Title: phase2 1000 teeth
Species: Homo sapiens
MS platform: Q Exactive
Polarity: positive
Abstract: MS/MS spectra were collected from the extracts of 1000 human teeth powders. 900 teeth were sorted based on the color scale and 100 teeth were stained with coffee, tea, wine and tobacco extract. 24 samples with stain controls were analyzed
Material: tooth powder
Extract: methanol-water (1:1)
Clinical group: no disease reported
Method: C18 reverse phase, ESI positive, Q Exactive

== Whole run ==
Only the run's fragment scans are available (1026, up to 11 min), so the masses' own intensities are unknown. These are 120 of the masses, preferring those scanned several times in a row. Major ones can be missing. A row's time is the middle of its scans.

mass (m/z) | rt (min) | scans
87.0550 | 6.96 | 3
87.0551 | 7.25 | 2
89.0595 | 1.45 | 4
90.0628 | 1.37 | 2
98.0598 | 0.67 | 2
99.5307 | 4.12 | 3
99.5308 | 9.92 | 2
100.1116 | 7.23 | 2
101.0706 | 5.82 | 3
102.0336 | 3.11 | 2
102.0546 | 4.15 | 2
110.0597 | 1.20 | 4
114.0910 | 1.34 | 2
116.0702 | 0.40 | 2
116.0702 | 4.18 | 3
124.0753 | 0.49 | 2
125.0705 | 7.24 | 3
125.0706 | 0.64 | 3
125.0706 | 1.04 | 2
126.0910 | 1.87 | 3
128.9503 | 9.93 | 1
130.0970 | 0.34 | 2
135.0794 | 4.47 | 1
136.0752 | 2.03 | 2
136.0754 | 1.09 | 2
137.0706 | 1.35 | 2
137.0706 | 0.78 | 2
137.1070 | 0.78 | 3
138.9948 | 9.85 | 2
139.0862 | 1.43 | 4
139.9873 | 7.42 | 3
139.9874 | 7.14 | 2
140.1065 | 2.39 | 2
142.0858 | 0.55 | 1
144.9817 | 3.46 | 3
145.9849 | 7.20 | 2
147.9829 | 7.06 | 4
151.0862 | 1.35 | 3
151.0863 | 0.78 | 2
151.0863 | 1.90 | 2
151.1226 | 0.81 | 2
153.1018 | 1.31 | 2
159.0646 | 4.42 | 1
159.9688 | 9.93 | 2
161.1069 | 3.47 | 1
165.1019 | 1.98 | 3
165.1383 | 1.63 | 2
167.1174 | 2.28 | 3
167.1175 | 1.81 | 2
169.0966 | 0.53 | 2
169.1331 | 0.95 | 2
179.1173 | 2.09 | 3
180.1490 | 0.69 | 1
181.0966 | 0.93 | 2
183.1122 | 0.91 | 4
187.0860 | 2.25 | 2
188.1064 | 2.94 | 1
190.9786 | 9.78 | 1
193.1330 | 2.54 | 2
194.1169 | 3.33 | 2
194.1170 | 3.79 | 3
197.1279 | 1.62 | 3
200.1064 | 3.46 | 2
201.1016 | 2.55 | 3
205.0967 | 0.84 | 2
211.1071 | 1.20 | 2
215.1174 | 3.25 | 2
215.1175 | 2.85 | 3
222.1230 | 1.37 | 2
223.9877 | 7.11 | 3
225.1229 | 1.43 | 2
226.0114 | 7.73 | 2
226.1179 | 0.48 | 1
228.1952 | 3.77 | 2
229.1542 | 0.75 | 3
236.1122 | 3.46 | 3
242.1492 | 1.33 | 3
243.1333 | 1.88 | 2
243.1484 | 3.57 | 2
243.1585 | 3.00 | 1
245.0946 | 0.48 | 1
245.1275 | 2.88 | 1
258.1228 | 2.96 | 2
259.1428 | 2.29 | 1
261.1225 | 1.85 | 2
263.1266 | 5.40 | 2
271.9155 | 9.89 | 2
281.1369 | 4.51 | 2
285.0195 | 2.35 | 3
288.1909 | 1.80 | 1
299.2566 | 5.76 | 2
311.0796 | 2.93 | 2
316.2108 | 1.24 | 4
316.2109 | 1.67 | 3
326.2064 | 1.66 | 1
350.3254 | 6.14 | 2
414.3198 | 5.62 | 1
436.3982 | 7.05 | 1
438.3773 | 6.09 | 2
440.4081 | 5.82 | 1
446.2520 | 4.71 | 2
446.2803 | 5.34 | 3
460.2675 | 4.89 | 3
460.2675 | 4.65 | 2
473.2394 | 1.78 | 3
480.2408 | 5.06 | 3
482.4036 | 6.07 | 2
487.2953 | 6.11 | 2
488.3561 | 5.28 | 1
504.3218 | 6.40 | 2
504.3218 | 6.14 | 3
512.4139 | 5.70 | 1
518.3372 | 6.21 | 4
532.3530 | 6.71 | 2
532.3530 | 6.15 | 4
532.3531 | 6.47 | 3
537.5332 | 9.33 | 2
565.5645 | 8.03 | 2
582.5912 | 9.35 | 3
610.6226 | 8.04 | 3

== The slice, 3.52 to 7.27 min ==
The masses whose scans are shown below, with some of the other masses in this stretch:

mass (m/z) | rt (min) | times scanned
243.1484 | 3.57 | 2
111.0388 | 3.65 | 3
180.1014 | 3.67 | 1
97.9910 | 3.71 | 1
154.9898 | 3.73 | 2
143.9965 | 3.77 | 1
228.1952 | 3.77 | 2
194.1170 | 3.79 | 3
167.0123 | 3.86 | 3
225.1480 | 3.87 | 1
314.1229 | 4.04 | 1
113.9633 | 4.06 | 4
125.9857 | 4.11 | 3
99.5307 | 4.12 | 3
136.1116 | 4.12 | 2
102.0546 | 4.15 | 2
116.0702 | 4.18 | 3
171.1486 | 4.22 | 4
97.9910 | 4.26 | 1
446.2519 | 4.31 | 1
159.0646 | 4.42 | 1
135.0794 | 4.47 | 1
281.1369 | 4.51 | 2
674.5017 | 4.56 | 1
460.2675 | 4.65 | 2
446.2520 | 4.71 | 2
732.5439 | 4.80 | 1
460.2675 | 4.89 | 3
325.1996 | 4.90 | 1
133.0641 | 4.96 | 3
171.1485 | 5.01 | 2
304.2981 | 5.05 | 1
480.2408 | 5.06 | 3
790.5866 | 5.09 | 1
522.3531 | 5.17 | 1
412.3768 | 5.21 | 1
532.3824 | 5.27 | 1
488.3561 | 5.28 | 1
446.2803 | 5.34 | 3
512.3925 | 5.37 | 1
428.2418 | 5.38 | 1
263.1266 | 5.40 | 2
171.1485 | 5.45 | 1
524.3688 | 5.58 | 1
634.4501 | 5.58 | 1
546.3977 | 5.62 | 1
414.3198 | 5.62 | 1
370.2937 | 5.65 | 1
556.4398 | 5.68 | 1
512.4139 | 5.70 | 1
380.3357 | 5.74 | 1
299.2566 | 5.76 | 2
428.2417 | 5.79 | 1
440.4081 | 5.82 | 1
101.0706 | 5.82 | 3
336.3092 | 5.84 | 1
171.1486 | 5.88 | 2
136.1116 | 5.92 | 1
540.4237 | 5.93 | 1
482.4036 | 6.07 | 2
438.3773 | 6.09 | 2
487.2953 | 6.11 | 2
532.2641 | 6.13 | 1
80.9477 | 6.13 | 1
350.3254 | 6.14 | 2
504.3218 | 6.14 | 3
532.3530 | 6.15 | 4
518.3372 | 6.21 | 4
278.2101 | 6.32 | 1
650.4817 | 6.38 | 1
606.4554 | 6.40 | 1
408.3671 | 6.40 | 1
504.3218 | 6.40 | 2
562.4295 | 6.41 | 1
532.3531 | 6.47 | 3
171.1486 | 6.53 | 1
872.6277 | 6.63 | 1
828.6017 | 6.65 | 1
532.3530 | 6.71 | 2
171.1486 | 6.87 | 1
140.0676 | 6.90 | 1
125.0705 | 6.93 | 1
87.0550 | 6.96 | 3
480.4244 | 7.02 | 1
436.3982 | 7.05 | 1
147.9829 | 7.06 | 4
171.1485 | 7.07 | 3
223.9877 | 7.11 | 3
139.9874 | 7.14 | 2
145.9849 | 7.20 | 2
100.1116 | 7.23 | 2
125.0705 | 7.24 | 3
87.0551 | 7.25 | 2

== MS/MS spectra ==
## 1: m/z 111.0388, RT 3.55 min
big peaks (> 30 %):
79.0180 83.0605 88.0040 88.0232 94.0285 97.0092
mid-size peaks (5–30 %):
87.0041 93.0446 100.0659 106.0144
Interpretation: Not annotated.

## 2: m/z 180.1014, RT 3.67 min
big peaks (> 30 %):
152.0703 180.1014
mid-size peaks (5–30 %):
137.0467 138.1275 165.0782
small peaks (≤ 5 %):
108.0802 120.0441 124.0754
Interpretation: [M+H]+ of C10H13NO2; best candidate, uncertain: ethyl 4-(methylamino)benzoate, CCOC(=O)c1ccc(NC)cc1. Confidence 0.54. Class: Benzene and substituted derivatives.
Ranked candidates for C10H13NO2 [M+H]+:
ethyl 4-(methylamino)benzoate, CCOC(=O)c1ccc(NC)cc1 54%
something else 46%
Peaks:
180.1014: C10H14NO2+ precursor
165.0782: C9H11NO2+•
152.0703: C8H10NO2+
137.0467: C7H7NO2+•
120.0441: C7H6NO+

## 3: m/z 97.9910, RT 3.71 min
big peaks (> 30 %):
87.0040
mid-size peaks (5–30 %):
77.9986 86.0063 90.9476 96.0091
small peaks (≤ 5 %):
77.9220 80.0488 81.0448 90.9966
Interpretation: Reads as magnesium adduct ion (MgC2H4NS+). Confidence 0.91.

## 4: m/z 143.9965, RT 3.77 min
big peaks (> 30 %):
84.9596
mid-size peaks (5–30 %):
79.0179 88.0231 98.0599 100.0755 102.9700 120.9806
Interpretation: Reads as calcium adduct ion (CaC3H6NO3+). Confidence 0.58.

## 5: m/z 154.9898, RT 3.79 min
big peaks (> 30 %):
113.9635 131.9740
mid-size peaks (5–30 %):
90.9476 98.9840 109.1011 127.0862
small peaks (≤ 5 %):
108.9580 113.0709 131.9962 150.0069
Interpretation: Reads as inorganic or metal-containing ion. Confidence 0.80.

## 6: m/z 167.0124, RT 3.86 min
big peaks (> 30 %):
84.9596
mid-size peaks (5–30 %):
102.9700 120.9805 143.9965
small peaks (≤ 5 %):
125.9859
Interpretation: Reads as inorganic or metal-containing ion. Confidence 0.80.

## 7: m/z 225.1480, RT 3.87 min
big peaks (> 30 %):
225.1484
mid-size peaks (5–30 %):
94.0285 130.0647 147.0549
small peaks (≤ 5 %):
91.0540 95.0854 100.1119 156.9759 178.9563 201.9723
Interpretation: Composition C13H21O3+; not identified further. A better scan would help confirm this.

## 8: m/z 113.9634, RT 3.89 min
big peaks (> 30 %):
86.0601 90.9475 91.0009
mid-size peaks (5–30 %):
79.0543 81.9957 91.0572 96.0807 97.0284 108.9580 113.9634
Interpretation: No confident match or formula.

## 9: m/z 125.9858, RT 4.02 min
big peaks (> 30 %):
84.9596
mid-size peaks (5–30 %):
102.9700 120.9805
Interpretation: Reads as calcium adduct ion (CaC3H4NO2+). Confidence 0.65.

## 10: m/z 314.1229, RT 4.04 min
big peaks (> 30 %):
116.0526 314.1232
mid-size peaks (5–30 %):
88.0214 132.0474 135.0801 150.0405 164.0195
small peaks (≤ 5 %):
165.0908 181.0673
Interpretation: Ranked ion formulas (unconfirmed): C15H24NO2S2+ 0.81. If right, neutral C15H23NO2S2, [M+H]+. Assuming C15H24NO2S2+: fragments: 165.0908 C10H13O2+, 164.0195 C5H10NOS2+, 150.0405 C5H12NS2+, 135.0801 C9H11O+, 132.0474 C5H10NOS+, 116.0526 C5H10NS+, 88.0214 C3H6NS+.

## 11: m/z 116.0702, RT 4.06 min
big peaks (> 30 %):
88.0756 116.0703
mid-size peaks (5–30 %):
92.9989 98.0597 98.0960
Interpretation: Likely formula C5H9NO2 ([M+H]+, ion C5H10NO2+). Confidence 0.87.
Peaks:
116.0703: C5H10NO2+ precursor
98.0597: C5H8NO+
88.0756: C4H10NO+

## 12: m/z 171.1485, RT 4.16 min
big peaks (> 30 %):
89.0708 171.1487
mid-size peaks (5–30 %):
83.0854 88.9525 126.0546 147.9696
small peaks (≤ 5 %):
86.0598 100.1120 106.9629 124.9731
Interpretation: Likely formula C9H18N2O ([M+H]+, ion C9H19N2O+). Confidence 0.93.
Ranked candidates for C9H18N2O [M+H]+:
2-amino-N-cyclohexylpropanamide, CC(N)C(=O)NC1CCCCC1 14%
1-Cyclohexyl-3-ethylurea, CCNC(=O)NC1CCCCC1 6%
something else 80%
Peaks:
171.1487: C9H19N2O+ precursor
100.1120: C6H14N+
89.0708: C3H9N2O+
86.0598: C4H8NO+
83.0854: C6H11+

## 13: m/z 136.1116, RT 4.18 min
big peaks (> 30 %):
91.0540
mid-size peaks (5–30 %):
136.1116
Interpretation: Composition C9H14N+; not identified further. Confidence 1.00. Class: Benzene and substituted derivatives.
Peaks:
136.1116: C9H14N+ precursor
91.0540: C7H7+

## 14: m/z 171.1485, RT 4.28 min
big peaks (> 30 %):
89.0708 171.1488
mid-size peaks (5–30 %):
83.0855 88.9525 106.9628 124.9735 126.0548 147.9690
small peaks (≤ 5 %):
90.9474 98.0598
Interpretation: Likely formula C9H18N2O ([M+H]+, ion C9H19N2O+). Confidence 0.92.
Ranked candidates for C9H18N2O [M+H]+:
2-amino-N-cyclohexylpropanamide, CC(N)C(=O)NC1CCCCC1 14%
1-Cyclohexyl-3-ethylurea, CCNC(=O)NC1CCCCC1 6%
something else 80%
Peaks:
171.1488: C9H19N2O+ precursor
98.0598: C5H8NO+
89.0708: C3H9N2O+
83.0855: C6H11+

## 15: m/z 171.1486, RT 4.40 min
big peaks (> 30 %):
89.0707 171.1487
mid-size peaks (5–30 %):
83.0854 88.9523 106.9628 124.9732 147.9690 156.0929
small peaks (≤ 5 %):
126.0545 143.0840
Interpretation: Likely formula C9H18N2O ([M+H]+, ion C9H19N2O+). Confidence 0.91.
Ranked candidates for C9H18N2O [M+H]+:
2-amino-N-cyclohexylpropanamide, CC(N)C(=O)NC1CCCCC1 13%
1-Cyclohexyl-3-ethylurea, CCNC(=O)NC1CCCCC1 6%
something else 81%
Peaks:
171.1487: C9H19N2O+ precursor
89.0707: C3H9N2O+
83.0854: C6H11+

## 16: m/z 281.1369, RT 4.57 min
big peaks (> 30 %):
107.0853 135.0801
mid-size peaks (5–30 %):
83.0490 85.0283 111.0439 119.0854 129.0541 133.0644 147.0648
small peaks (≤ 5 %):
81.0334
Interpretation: Composition C15H21O5+; not identified further. Confidence 0.99.
Peaks:
147.0648: C6H11O4+
135.0801: C9H11O+
133.0644: C9H9O+
129.0541: C6H9O3+
119.0854: C9H11+
111.0439: C6H7O2+
107.0853: C8H11+
85.0283: C4H5O2+
83.0490: C5H7O+
81.0334: C5H5O+

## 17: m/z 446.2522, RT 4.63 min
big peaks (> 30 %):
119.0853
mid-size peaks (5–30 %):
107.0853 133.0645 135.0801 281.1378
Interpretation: Likely formula C25H32O6 ([M+NH4]+, ion C25H36NO6+). Confidence 0.90.
Ranked candidates for C25H32O6 [M+NH4]+:
Cc1ccc(C2OC(C(O)CO)C3OC(c4ccc(C)c(C)c4)OC(C)C3O2)cc1C 13%
Cc1ccc(C2OC3COC(c4ccc(C(C)C)cc4)OC3C(C(O)CO)O2)cc1C 9%
Cc1ccc(C2OCC3OC(c4ccc(C(C)C)cc4)OC(C(O)CO)C3O2)cc1C 5%
something else 73%
Peaks:
281.1378: C15H21O5+
135.0801: C9H11O+
133.0645: C9H9O+
119.0853: C9H11+
107.0853: C8H11+

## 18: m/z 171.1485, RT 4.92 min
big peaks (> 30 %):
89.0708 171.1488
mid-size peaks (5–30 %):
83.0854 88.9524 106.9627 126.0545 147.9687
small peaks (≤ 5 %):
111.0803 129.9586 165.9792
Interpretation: Likely formula C9H18N2O ([M+H]+, ion C9H19N2O+). Confidence 0.92.
Ranked candidates for C9H18N2O [M+H]+:
2-amino-N-cyclohexylpropanamide, CC(N)C(=O)NC1CCCCC1 14%
1-Cyclohexyl-3-ethylurea, CCNC(=O)NC1CCCCC1 6%
something else 80%
Peaks:
171.1488: C9H19N2O+ precursor
111.0803: C7H11O+
89.0708: C3H9N2O+
83.0854: C6H11+

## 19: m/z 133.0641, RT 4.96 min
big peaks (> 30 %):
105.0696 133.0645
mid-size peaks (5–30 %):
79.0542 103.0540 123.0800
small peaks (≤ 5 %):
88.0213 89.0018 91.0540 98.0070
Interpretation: Composition C9H9O+; not identified further. Confidence 1.00.
Peaks:
133.0645: C9H9O+ precursor
105.0696: C8H9+
103.0540: C8H7+
79.0542: C6H7+

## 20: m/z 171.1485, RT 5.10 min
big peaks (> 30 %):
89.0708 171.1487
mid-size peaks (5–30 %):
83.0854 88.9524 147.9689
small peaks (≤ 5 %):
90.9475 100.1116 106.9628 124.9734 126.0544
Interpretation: Likely formula C9H18N2O ([M+H]+, ion C9H19N2O+). Confidence 0.93.
Ranked candidates for C9H18N2O [M+H]+:
2-amino-N-cyclohexylpropanamide, CC(N)C(=O)NC1CCCCC1 14%
1-Cyclohexyl-3-ethylurea, CCNC(=O)NC1CCCCC1 6%
something else 80%
Peaks:
171.1487: C9H19N2O+ precursor
89.0708: C3H9N2O+
83.0854: C6H11+

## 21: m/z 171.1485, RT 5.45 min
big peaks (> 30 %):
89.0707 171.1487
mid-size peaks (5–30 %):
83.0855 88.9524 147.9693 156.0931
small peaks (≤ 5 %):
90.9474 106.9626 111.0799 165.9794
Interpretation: Likely formula C9H18N2O ([M+H]+, ion C9H19N2O+). Confidence 0.95.
Peaks:
171.1487: C9H19N2O+ precursor
111.0799: C7H11O+
89.0707: C3H9N2O+
83.0855: C6H11+

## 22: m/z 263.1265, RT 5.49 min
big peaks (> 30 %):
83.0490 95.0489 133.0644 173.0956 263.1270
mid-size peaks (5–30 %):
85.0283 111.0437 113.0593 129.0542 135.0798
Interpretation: Composition C15H19O4+; not identified further. Confidence 1.00.
Peaks:
263.1270: C15H19O4+ precursor
173.0956: C12H13O+
135.0798: C9H11O+
133.0644: C9H9O+
129.0542: C6H9O3+
113.0593: C6H9O2+
111.0437: C6H7O2+
95.0489: C6H7O+
85.0283: C4H5O2+
83.0490: C5H7O+

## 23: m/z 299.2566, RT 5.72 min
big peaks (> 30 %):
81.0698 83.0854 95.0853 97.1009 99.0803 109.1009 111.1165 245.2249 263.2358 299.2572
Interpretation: Composition C18H35O3+; not identified further. Confidence 1.00.
Peaks:
299.2572: C18H35O3+ precursor
263.2358: C18H31O+
245.2249: C18H29+
111.1165: C8H15+
109.1009: C8H13+
99.0803: C6H11O+
97.1009: C7H13+
95.0853: C7H11+
83.0854: C6H11+
81.0698: C6H9+

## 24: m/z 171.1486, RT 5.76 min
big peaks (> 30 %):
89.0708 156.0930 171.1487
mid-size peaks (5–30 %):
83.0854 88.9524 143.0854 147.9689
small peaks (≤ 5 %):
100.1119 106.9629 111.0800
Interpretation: Likely formula C9H18N2O ([M+H]+, ion C9H19N2O+). Confidence 0.97.
Ranked candidates for C9H18N2O [M+H]+:
2-amino-N-cyclohexylpropanamide, CC(N)C(=O)NC1CCCCC1 10%
something else 90%
Peaks:
171.1487: C9H19N2O+ precursor
111.0800: C7H11O+
100.1119: C6H14N+
89.0708: C3H9N2O+
83.0854: C6H11+

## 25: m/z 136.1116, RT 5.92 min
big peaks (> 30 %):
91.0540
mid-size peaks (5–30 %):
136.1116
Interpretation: Composition C9H14N+; not identified further. Another ion of the same compound would help confirm this. Confidence 0.93.
Peaks:
136.1116: C9H14N+ precursor
91.0540: C7H7+

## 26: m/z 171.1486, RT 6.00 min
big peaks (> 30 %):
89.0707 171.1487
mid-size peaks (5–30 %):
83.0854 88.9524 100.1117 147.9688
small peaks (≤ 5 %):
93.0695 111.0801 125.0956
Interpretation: Likely formula C9H18N2O ([M+H]+, ion C9H19N2O+). Confidence 0.93.
Peaks:
171.1487: C9H19N2O+ precursor
111.0801: C7H11O+
100.1117: C6H14N+
89.0707: C3H9N2O+
83.0854: C6H11+

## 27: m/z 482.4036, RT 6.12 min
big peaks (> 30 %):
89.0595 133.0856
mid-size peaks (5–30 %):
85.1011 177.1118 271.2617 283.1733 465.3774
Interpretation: Likely formula C25H52O7 ([M+NH4]+, ion C25H56NO7+). Confidence 0.99. Class: Organooxygen compounds.
Peaks:
465.3774: C25H53O7+
283.1733: C12H27O7+
85.1011: C6H13+

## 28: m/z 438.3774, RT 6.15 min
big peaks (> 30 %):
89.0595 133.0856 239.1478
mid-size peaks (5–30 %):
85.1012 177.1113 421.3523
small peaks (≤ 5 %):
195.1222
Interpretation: Likely formula C23H48O6 ([M+NH4]+, ion C23H52NO6+). Confidence 0.97. Class: Organooxygen compounds.
Peaks:
421.3523: C23H49O6+
239.1478: C10H23O6+
85.1012: C6H13+

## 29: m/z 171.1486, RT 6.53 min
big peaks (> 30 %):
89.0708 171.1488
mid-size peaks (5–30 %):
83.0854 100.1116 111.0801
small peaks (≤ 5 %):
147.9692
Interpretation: Likely formula C9H18N2O ([M+H]+, ion C9H19N2O+). Confidence 0.96.
Ranked candidates for C9H18N2O [M+H]+:
1-Cyclohexyl-3-ethylurea, CCNC(=O)NC1CCCCC1 23%
2-amino-N-cyclohexylpropanamide, CC(N)C(=O)NC1CCCCC1 7%
something else 70%
Peaks:
171.1488: C9H19N2O+ precursor
111.0801: C7H11O+
100.1116: C6H14N+
89.0708: C3H9N2O+
83.0854: C6H11+

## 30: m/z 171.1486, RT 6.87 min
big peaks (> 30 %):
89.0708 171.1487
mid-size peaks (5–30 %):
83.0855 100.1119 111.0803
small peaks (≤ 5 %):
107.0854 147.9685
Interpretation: Likely formula C9H18N2O ([M+H]+, ion C9H19N2O+). Confidence 0.96.
Ranked candidates for C9H18N2O [M+H]+:
1-Cyclohexyl-3-ethylurea, CCNC(=O)NC1CCCCC1 23%
2-amino-N-cyclohexylpropanamide, CC(N)C(=O)NC1CCCCC1 7%
something else 70%
Peaks:
171.1487: C9H19N2O+ precursor
111.0803: C7H11O+
107.0854: C8H11+
100.1119: C6H14N+
89.0708: C3H9N2O+
83.0855: C6H11+

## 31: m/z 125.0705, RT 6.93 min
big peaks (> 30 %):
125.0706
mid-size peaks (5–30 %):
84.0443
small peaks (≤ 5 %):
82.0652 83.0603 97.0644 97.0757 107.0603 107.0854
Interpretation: Composition C6H9N2O+; not identified further. Confidence 1.00.
Peaks:
125.0706: C6H9N2O+ precursor
107.0603: C6H7N2+
97.0757: C5H9N2+
84.0443: C4H6NO+
83.0603: C4H7N2+

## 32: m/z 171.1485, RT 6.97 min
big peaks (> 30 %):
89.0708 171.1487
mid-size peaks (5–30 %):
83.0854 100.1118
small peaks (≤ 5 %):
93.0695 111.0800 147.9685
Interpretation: Likely formula C9H18N2O ([M+H]+, ion C9H19N2O+). Confidence 0.97.
Ranked candidates for C9H18N2O [M+H]+:
1-Cyclohexyl-3-ethylurea, CCNC(=O)NC1CCCCC1 24%
2-amino-N-cyclohexylpropanamide, CC(N)C(=O)NC1CCCCC1 7%
something else 69%
Peaks:
171.1487: C9H19N2O+ precursor
111.0800: C7H11O+
100.1118: C6H14N+
93.0695: C7H9+
89.0708: C3H9N2O+
83.0854: C6H11+

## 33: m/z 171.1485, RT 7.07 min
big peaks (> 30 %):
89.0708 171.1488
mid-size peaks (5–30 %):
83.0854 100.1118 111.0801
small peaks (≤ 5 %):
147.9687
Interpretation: Likely formula C9H18N2O ([M+H]+, ion C9H19N2O+). Confidence 0.97.
Ranked candidates for C9H18N2O [M+H]+:
1-Cyclohexyl-3-ethylurea, CCNC(=O)NC1CCCCC1 24%
2-amino-N-cyclohexylpropanamide, CC(N)C(=O)NC1CCCCC1 7%
something else 69%
Peaks:
171.1488: C9H19N2O+ precursor
111.0801: C7H11O+
100.1118: C6H14N+
89.0708: C3H9N2O+
83.0854: C6H11+

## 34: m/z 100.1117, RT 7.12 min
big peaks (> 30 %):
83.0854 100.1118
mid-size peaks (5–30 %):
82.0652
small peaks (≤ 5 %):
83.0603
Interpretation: Composition C6H14N+; not identified further. Confidence 1.00.
Peaks:
100.1118: C6H14N+ precursor
83.0854: C6H11+

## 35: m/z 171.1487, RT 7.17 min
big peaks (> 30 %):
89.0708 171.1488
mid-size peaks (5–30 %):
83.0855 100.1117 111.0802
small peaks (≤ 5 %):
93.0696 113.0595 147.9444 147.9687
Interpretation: Likely formula C9H18N2O ([M+H]+, ion C9H19N2O+). Confidence 0.95.
Ranked candidates for C9H18N2O [M+H]+:
1-Cyclohexyl-3-ethylurea, CCNC(=O)NC1CCCCC1 23%
2-amino-N-cyclohexylpropanamide, CC(N)C(=O)NC1CCCCC1 7%
something else 70%
Peaks:
171.1488: C9H19N2O+ precursor
111.0802: C7H11O+
100.1117: C6H14N+
93.0696: C7H9+
89.0708: C3H9N2O+
83.0855: C6H11+

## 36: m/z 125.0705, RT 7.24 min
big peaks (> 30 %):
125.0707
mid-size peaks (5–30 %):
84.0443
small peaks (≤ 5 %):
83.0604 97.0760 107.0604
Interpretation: Composition C6H9N2O+; not identified further. Confidence 1.00.
Peaks:
125.0707: C6H9N2O+ precursor
107.0604: C6H7N2+
84.0443: C4H6NO+
83.0604: C4H7N2+

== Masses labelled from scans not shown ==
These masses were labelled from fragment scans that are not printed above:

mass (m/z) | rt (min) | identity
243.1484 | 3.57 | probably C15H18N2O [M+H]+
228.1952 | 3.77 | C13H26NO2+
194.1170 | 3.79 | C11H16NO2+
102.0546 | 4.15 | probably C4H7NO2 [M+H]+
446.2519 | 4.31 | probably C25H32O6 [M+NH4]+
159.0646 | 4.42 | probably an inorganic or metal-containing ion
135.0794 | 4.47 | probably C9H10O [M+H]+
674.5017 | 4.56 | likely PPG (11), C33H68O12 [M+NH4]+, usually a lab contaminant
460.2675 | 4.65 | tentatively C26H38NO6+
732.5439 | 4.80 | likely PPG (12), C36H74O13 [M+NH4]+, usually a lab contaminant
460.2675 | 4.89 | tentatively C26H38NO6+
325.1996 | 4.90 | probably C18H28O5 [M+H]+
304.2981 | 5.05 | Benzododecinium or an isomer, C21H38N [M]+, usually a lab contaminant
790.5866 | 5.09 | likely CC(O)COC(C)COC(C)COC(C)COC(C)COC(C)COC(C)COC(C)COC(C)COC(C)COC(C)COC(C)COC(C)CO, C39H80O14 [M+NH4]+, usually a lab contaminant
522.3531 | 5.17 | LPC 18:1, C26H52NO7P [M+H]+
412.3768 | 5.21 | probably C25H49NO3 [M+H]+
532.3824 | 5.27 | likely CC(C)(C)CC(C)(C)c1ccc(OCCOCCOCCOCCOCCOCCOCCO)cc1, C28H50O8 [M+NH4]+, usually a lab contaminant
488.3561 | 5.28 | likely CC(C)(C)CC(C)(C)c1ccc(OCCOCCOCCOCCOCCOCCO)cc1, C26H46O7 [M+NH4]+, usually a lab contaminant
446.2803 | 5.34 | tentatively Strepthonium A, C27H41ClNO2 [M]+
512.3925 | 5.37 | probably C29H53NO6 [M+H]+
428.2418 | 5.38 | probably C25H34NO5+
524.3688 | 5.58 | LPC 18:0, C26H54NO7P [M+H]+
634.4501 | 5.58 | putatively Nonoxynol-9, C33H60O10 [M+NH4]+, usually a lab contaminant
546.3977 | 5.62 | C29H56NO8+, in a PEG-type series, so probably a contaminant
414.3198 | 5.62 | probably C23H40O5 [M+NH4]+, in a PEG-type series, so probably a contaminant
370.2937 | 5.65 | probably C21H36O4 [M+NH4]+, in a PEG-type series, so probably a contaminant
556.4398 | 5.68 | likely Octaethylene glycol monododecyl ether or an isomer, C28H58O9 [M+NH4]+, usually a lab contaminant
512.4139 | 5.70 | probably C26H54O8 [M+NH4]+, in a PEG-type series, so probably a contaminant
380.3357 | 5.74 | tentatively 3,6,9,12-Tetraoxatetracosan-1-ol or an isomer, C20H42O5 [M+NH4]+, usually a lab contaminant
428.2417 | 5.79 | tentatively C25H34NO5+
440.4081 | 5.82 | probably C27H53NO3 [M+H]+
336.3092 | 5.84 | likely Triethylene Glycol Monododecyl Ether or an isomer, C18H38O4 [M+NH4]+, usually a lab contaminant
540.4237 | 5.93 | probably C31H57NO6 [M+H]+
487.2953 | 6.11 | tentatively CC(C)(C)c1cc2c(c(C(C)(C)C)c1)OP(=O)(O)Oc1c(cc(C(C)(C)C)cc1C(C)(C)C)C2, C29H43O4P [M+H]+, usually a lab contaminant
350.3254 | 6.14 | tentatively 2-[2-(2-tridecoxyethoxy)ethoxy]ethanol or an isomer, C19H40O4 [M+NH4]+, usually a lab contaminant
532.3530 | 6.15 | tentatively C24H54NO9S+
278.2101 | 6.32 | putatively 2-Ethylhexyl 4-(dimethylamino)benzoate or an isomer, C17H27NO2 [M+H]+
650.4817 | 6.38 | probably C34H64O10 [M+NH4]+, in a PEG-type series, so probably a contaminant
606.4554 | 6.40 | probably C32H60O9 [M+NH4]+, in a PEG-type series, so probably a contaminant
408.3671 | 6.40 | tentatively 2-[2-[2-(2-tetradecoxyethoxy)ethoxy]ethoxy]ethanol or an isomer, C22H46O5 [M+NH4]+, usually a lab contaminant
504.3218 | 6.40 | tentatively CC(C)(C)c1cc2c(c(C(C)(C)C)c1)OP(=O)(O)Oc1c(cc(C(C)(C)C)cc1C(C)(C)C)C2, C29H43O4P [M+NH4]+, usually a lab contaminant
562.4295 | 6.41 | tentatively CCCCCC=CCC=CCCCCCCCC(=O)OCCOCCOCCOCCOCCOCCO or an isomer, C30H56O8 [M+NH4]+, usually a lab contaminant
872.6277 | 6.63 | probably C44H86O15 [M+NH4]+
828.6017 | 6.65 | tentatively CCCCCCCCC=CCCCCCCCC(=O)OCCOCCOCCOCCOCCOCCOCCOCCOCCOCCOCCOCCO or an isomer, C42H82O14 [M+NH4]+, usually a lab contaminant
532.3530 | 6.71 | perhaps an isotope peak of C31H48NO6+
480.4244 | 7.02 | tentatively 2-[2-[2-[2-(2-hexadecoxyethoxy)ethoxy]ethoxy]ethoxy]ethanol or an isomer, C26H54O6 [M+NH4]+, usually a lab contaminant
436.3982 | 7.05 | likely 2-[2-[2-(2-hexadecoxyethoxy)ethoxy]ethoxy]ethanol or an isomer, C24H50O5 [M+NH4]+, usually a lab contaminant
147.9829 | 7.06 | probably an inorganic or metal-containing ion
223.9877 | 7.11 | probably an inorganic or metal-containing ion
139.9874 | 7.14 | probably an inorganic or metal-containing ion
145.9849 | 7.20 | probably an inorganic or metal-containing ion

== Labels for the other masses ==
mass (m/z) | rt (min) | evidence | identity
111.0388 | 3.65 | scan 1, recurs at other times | unknown (perhaps background, or a peak's tail)
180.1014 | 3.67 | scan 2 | tentatively ethyl 4-(methylamino)benzoate, C10H13NO2 [M+H]+
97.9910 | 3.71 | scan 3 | probably a magnesium adduct ion
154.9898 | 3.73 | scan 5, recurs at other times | probably an inorganic or metal-containing ion (perhaps background, or a peak's tail)
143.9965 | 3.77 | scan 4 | probably a calcium adduct ion
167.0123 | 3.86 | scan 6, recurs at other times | probably an inorganic or metal-containing ion (perhaps background, or a peak's tail)
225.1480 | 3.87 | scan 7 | probably C13H21O3+
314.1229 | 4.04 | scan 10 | unknown
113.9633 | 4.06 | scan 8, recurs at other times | unknown (perhaps background, or a peak's tail)
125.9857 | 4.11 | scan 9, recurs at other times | probably a calcium adduct ion (perhaps background, or a peak's tail)
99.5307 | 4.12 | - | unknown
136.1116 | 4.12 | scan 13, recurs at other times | C9H14N+ (perhaps background, or a peak's tail)
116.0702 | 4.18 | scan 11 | probably C5H9NO2 [M+H]+
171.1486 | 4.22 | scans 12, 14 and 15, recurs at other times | probably C9H18N2O [M+H]+ (perhaps background, or a peak's tail)
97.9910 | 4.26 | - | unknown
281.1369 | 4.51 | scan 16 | C15H21O5+
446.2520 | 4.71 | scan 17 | probably C25H32O6 [M+NH4]+
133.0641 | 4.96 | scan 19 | C9H9O+
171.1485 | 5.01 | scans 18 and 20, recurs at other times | probably C9H18N2O [M+H]+ (perhaps background, or a peak's tail)
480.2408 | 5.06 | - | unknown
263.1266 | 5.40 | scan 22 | C15H19O4+
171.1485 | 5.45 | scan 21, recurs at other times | probably C9H18N2O [M+H]+ (perhaps background, or a peak's tail)
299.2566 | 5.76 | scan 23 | C18H35O3+
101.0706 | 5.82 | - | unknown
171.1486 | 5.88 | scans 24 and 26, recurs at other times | probably C9H18N2O [M+H]+ (perhaps background, or a peak's tail)
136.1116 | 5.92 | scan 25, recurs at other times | probably C9H14N+ (perhaps background, or a peak's tail)
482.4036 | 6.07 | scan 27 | probably C25H52O7 [M+NH4]+, in a PEG-type series, so probably a contaminant
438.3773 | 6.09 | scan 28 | probably C23H48O6 [M+NH4]+, in a PEG-type series, so probably a contaminant
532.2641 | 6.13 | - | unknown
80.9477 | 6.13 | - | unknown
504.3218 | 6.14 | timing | probably [M+NH4]+ of the molecule that gives 487.2953 (C29H43O4P), usually a lab contaminant
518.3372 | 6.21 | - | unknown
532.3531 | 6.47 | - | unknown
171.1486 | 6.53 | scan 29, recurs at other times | probably C9H18N2O [M+H]+ (perhaps background, or a peak's tail)
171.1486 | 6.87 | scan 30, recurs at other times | probably C9H18N2O [M+H]+ (perhaps background, or a peak's tail)
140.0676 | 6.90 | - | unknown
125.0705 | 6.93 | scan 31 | C6H9N2O+
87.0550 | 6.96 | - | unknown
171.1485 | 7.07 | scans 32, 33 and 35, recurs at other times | probably C9H18N2O [M+H]+ (perhaps background, or a peak's tail)
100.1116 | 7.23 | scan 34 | C6H14N+
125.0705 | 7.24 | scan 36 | C6H9N2O+
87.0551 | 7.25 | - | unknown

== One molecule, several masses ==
- At 6.11 min, 2 masses probably come from one molecule, tentatively CC(C)(C)c1cc2c(c(C(C)(C)C)c1)OP(=O)(O)Oc1c(cc(C(C)(C)C)cc1C(C)(C)C)C2 (C29H43O4P), usually a lab contaminant: 487.2953 [M+H]+ and 504.3218 [M+NH4]+.